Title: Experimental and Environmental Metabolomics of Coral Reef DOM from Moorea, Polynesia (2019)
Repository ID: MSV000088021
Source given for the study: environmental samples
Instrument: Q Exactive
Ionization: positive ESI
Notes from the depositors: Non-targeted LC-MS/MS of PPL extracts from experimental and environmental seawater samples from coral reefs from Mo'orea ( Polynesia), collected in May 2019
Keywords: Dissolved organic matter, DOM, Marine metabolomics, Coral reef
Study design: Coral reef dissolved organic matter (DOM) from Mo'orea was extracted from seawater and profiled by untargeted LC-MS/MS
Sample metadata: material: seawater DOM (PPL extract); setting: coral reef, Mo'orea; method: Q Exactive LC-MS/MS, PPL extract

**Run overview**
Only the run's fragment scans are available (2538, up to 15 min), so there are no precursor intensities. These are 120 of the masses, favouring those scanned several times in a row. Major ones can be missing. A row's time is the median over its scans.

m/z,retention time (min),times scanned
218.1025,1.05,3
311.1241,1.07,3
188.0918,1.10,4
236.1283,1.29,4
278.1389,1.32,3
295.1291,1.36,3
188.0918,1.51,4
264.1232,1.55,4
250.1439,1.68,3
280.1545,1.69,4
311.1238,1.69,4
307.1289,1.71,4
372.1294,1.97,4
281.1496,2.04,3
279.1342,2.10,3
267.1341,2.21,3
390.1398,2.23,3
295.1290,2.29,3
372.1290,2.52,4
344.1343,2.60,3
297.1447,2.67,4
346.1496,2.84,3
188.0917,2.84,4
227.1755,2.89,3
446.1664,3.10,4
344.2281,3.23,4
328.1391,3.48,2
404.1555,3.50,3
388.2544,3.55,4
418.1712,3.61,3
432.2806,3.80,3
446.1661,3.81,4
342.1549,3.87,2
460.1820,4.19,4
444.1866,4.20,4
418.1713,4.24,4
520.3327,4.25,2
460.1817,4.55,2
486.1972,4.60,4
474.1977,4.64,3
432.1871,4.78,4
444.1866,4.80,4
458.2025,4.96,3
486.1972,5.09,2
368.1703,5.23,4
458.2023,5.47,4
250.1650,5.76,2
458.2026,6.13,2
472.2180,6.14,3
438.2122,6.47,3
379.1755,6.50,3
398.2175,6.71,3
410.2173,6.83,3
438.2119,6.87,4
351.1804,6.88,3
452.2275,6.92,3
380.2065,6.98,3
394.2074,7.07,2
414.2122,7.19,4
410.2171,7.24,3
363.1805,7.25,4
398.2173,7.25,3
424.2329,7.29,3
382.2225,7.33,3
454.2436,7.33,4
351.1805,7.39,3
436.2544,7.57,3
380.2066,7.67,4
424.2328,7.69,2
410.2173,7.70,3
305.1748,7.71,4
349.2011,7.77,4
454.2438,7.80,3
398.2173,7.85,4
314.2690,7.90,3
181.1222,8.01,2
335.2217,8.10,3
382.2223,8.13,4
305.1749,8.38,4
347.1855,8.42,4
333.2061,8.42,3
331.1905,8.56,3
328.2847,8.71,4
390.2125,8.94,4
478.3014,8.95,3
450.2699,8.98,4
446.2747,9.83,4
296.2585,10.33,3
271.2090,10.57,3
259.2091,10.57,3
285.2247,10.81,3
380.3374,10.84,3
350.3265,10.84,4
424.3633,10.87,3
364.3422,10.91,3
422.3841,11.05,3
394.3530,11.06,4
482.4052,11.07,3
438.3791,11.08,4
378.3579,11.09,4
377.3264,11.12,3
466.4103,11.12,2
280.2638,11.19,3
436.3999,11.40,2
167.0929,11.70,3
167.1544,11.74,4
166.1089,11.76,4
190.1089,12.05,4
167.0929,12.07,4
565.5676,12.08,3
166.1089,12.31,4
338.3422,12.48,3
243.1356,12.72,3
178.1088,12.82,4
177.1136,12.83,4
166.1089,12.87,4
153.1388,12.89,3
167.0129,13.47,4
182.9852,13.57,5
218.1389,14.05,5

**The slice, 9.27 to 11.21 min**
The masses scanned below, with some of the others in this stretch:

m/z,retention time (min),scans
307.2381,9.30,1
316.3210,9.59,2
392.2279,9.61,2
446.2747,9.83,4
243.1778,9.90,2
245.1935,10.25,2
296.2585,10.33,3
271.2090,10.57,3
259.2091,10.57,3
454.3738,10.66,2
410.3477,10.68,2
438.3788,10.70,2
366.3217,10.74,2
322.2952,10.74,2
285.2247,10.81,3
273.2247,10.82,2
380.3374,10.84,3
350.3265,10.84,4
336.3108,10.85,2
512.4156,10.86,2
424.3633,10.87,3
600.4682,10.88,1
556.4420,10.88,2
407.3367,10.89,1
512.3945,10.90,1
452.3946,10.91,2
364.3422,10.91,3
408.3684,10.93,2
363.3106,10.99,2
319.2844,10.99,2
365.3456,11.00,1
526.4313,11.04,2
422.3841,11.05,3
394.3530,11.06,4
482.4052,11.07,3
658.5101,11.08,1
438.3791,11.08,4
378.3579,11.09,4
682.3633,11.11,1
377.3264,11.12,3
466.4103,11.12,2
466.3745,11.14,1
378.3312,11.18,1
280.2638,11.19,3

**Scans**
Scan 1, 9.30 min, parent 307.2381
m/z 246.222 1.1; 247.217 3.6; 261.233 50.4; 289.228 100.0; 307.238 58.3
Ion formula C18H31N2O2+; adduct and structure open. Estimated probability 0.99.
Assigned peaks:
  261.233 = C17H29N2+ (loss of CH2O2)
  289.228 = C18H29N2O+ (loss of H2O)
  307.238 = precursor

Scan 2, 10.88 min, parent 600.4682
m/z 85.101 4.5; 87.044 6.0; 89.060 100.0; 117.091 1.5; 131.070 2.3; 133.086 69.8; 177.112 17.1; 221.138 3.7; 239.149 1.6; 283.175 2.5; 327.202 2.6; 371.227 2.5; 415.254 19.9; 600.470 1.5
Likely Polidocanol, CCCCCCCCCCCCOCCOCCOCCOCCOCCOCCOCCOCCOCCO or a close isomer (C30H62O10, [M+NH4]+). Estimated probability 0.86. Likely class: Organooxygen compounds.
Assigned peaks:
  85.101 = C6H13+
  87.044 = C4H7O2+
  89.060 = C4H9O2+
  133.086 = C6H13O3+
  177.112 = C8H17O4+
  415.254 = C18H39O10+
  600.470 = precursor

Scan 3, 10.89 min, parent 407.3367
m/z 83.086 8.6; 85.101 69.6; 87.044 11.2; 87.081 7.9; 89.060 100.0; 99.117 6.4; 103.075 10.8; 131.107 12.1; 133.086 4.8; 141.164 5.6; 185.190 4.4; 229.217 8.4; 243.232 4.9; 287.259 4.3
Tentatively Laureth-5, CCCCCCCCCCCCOCCOCCOCCOCCOCCO or a related isomer (C22H46O6, [M+H]+). Estimated probability 0.50. Likely class: Organooxygen compounds.
Assigned peaks:
  83.086 = C6H11+
  85.101 = C6H13+
  87.044 = C4H7O2+
  87.081 = C5H11O+
  99.117 = C7H15+
  103.075 = C5H11O2+
  131.107 = C7H15O2+
  141.164 = C10H21+
  185.190 = C12H25O+
  229.217 = C14H29O2+
  243.232 = C15H31O2+
  287.259 = C17H35O3+

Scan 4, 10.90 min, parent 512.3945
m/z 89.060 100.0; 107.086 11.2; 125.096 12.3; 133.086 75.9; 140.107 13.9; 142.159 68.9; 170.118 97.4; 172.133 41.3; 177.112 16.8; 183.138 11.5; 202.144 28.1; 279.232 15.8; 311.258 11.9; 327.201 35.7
Best ion formula, uncertain: C29H54NO6+. Estimated probability 0.75.
Assigned peaks:
  107.086 = C8H11+
  125.096 = C8H13O+
  140.107 = C8H14NO+
  142.159 = C9H20N+
  170.118 = C9H16NO2+
  172.133 = C9H18NO2+
  183.138 = C11H19O2+
  202.144 = C10H20NO3+
  279.232 = C18H31O2+
  311.258 = C19H35O3+

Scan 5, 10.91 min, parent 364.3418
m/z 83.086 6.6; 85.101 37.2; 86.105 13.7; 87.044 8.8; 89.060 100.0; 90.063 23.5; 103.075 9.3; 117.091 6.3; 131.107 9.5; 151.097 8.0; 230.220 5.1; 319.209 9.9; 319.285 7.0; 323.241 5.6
Best ion formula, uncertain: C20H46NO4+. A better scan would help confirm this. Estimated probability 0.72.
Possible structures for C20H42O4 [M+NH4]+ (probability):
  2-[2-(2-tetradecoxyethoxy)ethoxy]ethanol, CCCCCCCCCCCCCCOCCOCCOCCO 0.24
  something else 0.76
Assigned peaks:
  83.086 = C6H11+
  85.101 = C6H13+
  87.044 = C4H7O2+
  103.075 = C5H11O2+
  117.091 = C6H13O2+
  131.107 = C7H15O2+
  151.097 = C6H15O4+
  319.285 = C18H39O4+ (loss of C2H7N)

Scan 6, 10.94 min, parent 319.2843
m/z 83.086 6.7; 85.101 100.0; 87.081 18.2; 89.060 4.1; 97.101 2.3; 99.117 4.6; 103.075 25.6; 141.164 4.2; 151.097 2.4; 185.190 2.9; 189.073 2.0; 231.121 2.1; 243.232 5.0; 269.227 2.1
Tentatively Triethylene Glycol Monododecyl Ether, CCCCCCCCCCCCOCCOCCOCCO or a related isomer (C18H38O4, [M+H]+). Estimated probability 0.57. Likely class: Organooxygen compounds.
Assigned peaks:
  83.086 = C6H11+
  85.101 = C6H13+
  87.081 = C5H11O+
  99.117 = C7H15+
  103.075 = C5H11O2+
  141.164 = C10H21+
  243.232 = C15H31O2+ (loss of C3H8O2)

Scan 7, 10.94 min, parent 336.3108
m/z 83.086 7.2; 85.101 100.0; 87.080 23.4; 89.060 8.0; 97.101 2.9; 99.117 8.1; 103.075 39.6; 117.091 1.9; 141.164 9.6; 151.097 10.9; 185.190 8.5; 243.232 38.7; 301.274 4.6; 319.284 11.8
Tentatively Triethylene Glycol Monododecyl Ether, CCCCCCCCCCCCOCCOCCOCCO or a related isomer (C18H38O4, [M+NH4]+). Estimated probability 0.60. Likely class: Organooxygen compounds.
Assigned peaks:
  83.086 = C6H11+
  85.101 = C6H13+
  87.080 = C5H11O+
  99.117 = C7H15+
  103.075 = C5H11O2+
  141.164 = C10H21+
  151.097 = C6H15O4+
  243.232 = C15H31O2+
  301.274 = C18H37O3+ (loss of H2O + NH3)
  319.284 = C18H39O4+ (loss of NH3)

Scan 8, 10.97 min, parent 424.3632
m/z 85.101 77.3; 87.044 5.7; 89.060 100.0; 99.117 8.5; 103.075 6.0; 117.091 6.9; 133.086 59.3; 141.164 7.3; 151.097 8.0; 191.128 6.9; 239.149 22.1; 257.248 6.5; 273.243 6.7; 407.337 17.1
Comes out with scan 3, and together they fit one molecule, C22H46O6, as [M+H]+ there and [M+NH4]+ here. Likely Laureth-5, CCCCCCCCCCCCOCCOCCOCCOCCOCCO or a close isomer (C22H46O6, [M+NH4]+). Estimated probability 0.70. Likely class: Organooxygen compounds.
Assigned peaks:
  85.101 = C6H13+
  87.044 = C4H7O2+
  99.117 = C7H15+
  103.075 = C5H11O2+
  117.091 = C6H13O2+
  141.164 = C10H21+
  151.097 = C6H15O4+
  191.128 = C9H19O4+
  239.149 = C10H23O6+
  407.337 = C22H47O6+ (loss of NH3)

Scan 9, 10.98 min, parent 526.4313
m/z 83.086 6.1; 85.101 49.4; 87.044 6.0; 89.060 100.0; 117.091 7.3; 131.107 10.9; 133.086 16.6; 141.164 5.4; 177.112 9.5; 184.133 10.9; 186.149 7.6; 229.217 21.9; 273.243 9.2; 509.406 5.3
Tentatively CCCCCCCCCCOCCOCCOCCOCCOCCOCCOCCOC(C)C or a related isomer (C27H56O8, [M+NH4]+). Estimated probability 0.50. Likely class: Organooxygen compounds.
Possible structures for C27H56O8 [M+NH4]+ (probability):
  CCCCCCCCCCOCCOCCOCCOCCOCCOCCOCCOC(C)C 0.13
  something else 0.87
Assigned peaks:
  83.086 = C6H11+
  85.101 = C6H13+
  87.044 = C4H7O2+
  117.091 = C6H13O2+
  131.107 = C7H15O2+
  141.164 = C10H21+
  184.133 = C10H18NO2+
  186.149 = C10H20NO2+
  229.217 = C14H29O2+
  273.243 = C16H33O3+
  509.406 = C27H57O8+ (loss of NH3)

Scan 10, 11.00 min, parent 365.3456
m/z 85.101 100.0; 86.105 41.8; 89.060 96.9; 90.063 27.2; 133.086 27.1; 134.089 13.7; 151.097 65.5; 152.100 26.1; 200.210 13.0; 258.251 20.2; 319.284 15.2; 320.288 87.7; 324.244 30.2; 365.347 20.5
Best ion formula, uncertain: C20H46NO4+. What was isolated is the M+1 isotope of that ion. Estimated probability 0.73.

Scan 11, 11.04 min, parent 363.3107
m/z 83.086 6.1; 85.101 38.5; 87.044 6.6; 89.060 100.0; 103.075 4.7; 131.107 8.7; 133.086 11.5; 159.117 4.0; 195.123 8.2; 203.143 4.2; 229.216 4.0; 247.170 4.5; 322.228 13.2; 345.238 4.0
Tentatively 3,6,9,12-Tetraoxatetracosan-1-ol, CCCCCCCCCCCCOCCOCCOCCOCCO or a related isomer (C20H42O5, [M+H]+). Estimated probability 0.56. Likely class: Organooxygen compounds.
Possible structures for C20H42O5 [M+H]+ (probability):
  3,6,9,12-Tetraoxatetracosan-1-ol, CCCCCCCCCCCCOCCOCCOCCOCCO 0.29
  2-[2-[2-[2-(3-methylundecoxy)ethoxy]ethoxy]ethoxy]ethanol, CCCCCCCCC(C)CCOCCOCCOCCOCCO 0.03
  something else 0.68
Assigned peaks:
  83.086 = C6H11+
  85.101 = C6H13+
  87.044 = C4H7O2+
  103.075 = C5H11O2+
  131.107 = C7H15O2+
  159.117 = C12H15+
  195.123 = C8H19O5+

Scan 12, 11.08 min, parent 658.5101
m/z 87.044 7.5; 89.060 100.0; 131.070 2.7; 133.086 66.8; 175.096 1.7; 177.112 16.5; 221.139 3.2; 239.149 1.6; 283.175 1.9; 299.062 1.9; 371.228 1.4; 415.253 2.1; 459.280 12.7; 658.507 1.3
Likely formula C33H68O11 ([M+NH4]+, ion C33H72NO11+). Estimated probability 0.78. Likely class: Organooxygen compounds.
Possible structures for C33H68O11 [M+NH4]+ (probability):
  C13-Alcohol-10-ethoxylate, CCCCCCCCCCCCCOCCOCCOCCOCCOCCOCCOCCOCCOCCOCCO 0.23
  CCCCCCCCCCCC(C)OCCOCCOCCOCCOCCOCCOCCOCCOCCOCCO 0.20
  CC(C)CCCCCCCCCCOCCOCCOCCOCCOCCOCCOCCOCCOCCOCCO 0.05
  something else 0.52
Assigned peaks:
  87.044 = C4H7O2+
  89.060 = C4H9O2+
  133.086 = C6H13O3+
  177.112 = C8H17O4+
  459.280 = C20H43O11+
  658.507 = precursor

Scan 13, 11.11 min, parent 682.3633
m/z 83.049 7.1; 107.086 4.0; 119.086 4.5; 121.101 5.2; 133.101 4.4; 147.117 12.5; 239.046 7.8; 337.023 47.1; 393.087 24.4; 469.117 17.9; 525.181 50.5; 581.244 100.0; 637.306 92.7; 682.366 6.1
Losses from the precursor: C2H7N to 637.306. By mass alone: 147.117 C11H15+, 83.049 C5H7O+.

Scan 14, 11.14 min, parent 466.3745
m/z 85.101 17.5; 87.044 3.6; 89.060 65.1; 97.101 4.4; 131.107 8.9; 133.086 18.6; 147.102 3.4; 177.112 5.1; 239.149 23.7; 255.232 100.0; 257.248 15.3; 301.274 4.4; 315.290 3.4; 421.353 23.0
Tentatively CCCCCCCCCCCCCC(=O)OCCOCCOCCOCCOCCO or a related isomer (C24H48O7, [M+NH4]+). Estimated probability 0.51.
Possible structures for C24H48O7 [M+NH4]+ (probability):
  CCCCCCCCCCCCCC(=O)OCCOCCOCCOCCOCCO 0.30
  something else 0.70
Assigned peaks:
  85.101 = C6H13+
  97.101 = C7H13+
  131.107 = C7H15O2+
  239.149 = C10H23O6+
  255.232 = C16H31O2+
  257.248 = C16H33O2+
  301.274 = C18H37O3+
  421.353 = C23H49O6+ (loss of CH3NO)

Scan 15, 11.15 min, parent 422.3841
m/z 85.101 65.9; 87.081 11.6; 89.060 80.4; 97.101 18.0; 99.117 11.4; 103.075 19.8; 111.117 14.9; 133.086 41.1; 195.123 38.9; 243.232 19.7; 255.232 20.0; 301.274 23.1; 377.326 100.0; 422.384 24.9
Likely formula C23H48O5 ([M+NH4]+, ion C23H52NO5+). Estimated probability 0.75.
Possible structures for C23H48O5 [M+NH4]+ (probability):
  2-[2-[2-(2-pentadecoxyethoxy)ethoxy]ethoxy]ethanol, CCCCCCCCCCCCCCCOCCOCCOCCOCCO 0.18
  something else 0.82
Assigned peaks:
  85.101 = C6H13+
  87.081 = C5H11O+
  97.101 = C7H13+
  99.117 = C7H15+
  103.075 = C5H11O2+
  111.117 = C8H15+
  195.123 = C8H19O5+
  377.326 = C21H45O5+ (loss of C2H7N)
  422.384 = precursor

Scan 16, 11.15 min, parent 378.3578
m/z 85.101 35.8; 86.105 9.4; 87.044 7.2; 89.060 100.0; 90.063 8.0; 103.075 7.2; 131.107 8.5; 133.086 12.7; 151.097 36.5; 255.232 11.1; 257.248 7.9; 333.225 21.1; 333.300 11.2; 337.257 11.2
Tentatively 2-[2-(2-pentadecoxyethoxy)ethoxy]ethanol, CCCCCCCCCCCCCCCOCCOCCOCCO or a related isomer (C21H44O4, [M+NH4]+). Estimated probability 0.51. Likely class: Organooxygen compounds.
Possible structures for C21H44O4 [M+NH4]+ (probability):
  2-[2-(2-pentadecoxyethoxy)ethoxy]ethanol, CCCCCCCCCCCCCCCOCCOCCOCCO 0.28
  something else 0.72
Assigned peaks:
  85.101 = C6H13+
  87.044 = C4H7O2+
  103.075 = C5H11O2+
  131.107 = C7H15O2+
  151.097 = C6H15O4+
  333.300 = C19H41O4+ (loss of C2H7N)

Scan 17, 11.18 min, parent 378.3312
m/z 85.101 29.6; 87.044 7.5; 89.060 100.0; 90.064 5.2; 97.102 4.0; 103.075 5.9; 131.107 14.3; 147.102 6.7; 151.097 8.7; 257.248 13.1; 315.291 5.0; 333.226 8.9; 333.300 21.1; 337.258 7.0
By mass alone: 151.097 C6H15O4+, 147.102 C7H15O3+, 131.107 C7H15O2+, 103.075 C5H11O2+, 89.060 C4H9O2+, 87.044 C4H7O2+, 85.101 C6H13+.

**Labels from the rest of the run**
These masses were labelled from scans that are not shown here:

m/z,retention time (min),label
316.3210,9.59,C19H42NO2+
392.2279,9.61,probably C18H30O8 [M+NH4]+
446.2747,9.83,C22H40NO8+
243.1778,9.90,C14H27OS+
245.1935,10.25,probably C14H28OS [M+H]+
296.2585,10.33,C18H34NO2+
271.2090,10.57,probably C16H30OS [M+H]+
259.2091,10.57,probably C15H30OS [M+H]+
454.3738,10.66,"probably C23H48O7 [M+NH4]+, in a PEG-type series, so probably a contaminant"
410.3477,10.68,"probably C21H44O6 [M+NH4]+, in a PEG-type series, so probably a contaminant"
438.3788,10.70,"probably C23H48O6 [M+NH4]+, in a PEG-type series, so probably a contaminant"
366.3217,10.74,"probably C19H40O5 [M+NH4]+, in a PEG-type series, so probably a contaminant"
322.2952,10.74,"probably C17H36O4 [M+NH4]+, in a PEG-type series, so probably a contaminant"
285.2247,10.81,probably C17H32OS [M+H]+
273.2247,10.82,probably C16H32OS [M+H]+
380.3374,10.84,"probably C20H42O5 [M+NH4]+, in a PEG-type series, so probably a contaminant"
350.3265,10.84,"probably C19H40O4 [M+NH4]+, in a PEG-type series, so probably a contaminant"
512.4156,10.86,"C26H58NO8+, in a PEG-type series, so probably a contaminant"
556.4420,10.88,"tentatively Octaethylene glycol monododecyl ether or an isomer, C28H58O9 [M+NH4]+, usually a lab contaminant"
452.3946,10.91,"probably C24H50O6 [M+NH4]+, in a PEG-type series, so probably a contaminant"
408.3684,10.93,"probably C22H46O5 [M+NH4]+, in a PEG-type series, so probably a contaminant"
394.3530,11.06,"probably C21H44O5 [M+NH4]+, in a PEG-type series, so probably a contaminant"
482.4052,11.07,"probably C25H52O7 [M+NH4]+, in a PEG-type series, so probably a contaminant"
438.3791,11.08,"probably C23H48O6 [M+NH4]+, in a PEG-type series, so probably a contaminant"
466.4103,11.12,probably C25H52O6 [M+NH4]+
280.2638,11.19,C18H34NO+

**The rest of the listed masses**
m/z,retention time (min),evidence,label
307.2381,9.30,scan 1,C18H31N2O2+
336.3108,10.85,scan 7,"tentatively Triethylene Glycol Monododecyl Ether or an isomer, C18H38O4 [M+NH4]+, usually a lab contaminant"
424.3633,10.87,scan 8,"likely Laureth-5 or an isomer, C22H46O6 [M+NH4]+, usually a lab contaminant"
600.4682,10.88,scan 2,"likely Polidocanol or an isomer, C30H62O10 [M+NH4]+, usually a lab contaminant"
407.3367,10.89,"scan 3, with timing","probably [M+H]+ of the molecule that gives 424.3633 (likely Laureth-5 or an isomer), usually a lab contaminant"
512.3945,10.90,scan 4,tentatively C29H54NO6+
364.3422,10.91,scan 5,"tentatively C20H46NO4+, in a PEG-type series, so probably a contaminant"
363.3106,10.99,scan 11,"tentatively 3,6,9,12-Tetraoxatetracosan-1-ol or an isomer, C20H42O5 [M+H]+, usually a lab contaminant"
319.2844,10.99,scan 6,"tentatively Triethylene Glycol Monododecyl Ether or an isomer, C18H38O4 [M+H]+, usually a lab contaminant"
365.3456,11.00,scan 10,perhaps an isotope peak of C20H46NO4+
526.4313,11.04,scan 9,"tentatively CCCCCCCCCCOCCOCCOCCOCCOCCOCCOCCOC(C)C or an isomer, C27H56O8 [M+NH4]+, usually a lab contaminant"
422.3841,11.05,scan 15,probably C23H48O5 [M+NH4]+
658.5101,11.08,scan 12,probably C33H68O11 [M+NH4]+
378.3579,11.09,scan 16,"tentatively 2-[2-(2-pentadecoxyethoxy)ethoxy]ethanol or an isomer, C21H44O4 [M+NH4]+, usually a lab contaminant"
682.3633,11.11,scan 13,no label
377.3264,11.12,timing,"probably [M+H]+ of the molecule that gives 394.3530 (C21H44O5), in a PEG-type series, so probably a contaminant"
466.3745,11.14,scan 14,"tentatively CCCCCCCCCCCCCC(=O)OCCOCCOCCOCCOCCO or an isomer, C24H48O7 [M+NH4]+, usually a lab contaminant"
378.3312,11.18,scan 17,no label

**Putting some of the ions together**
- At 10.87 min, 2 masses probably come from one molecule, likely Laureth-5 or an isomer (C22H46O6), usually a lab contaminant: 424.3633 [M+NH4]+ and 407.3367 [M+H]+.
- At 11.06 min, 2 masses probably come from one molecule, C21H44O5, in a PEG-type series, so probably a contaminant: 394.3530 [M+NH4]+ and 377.3264 [M+H]+.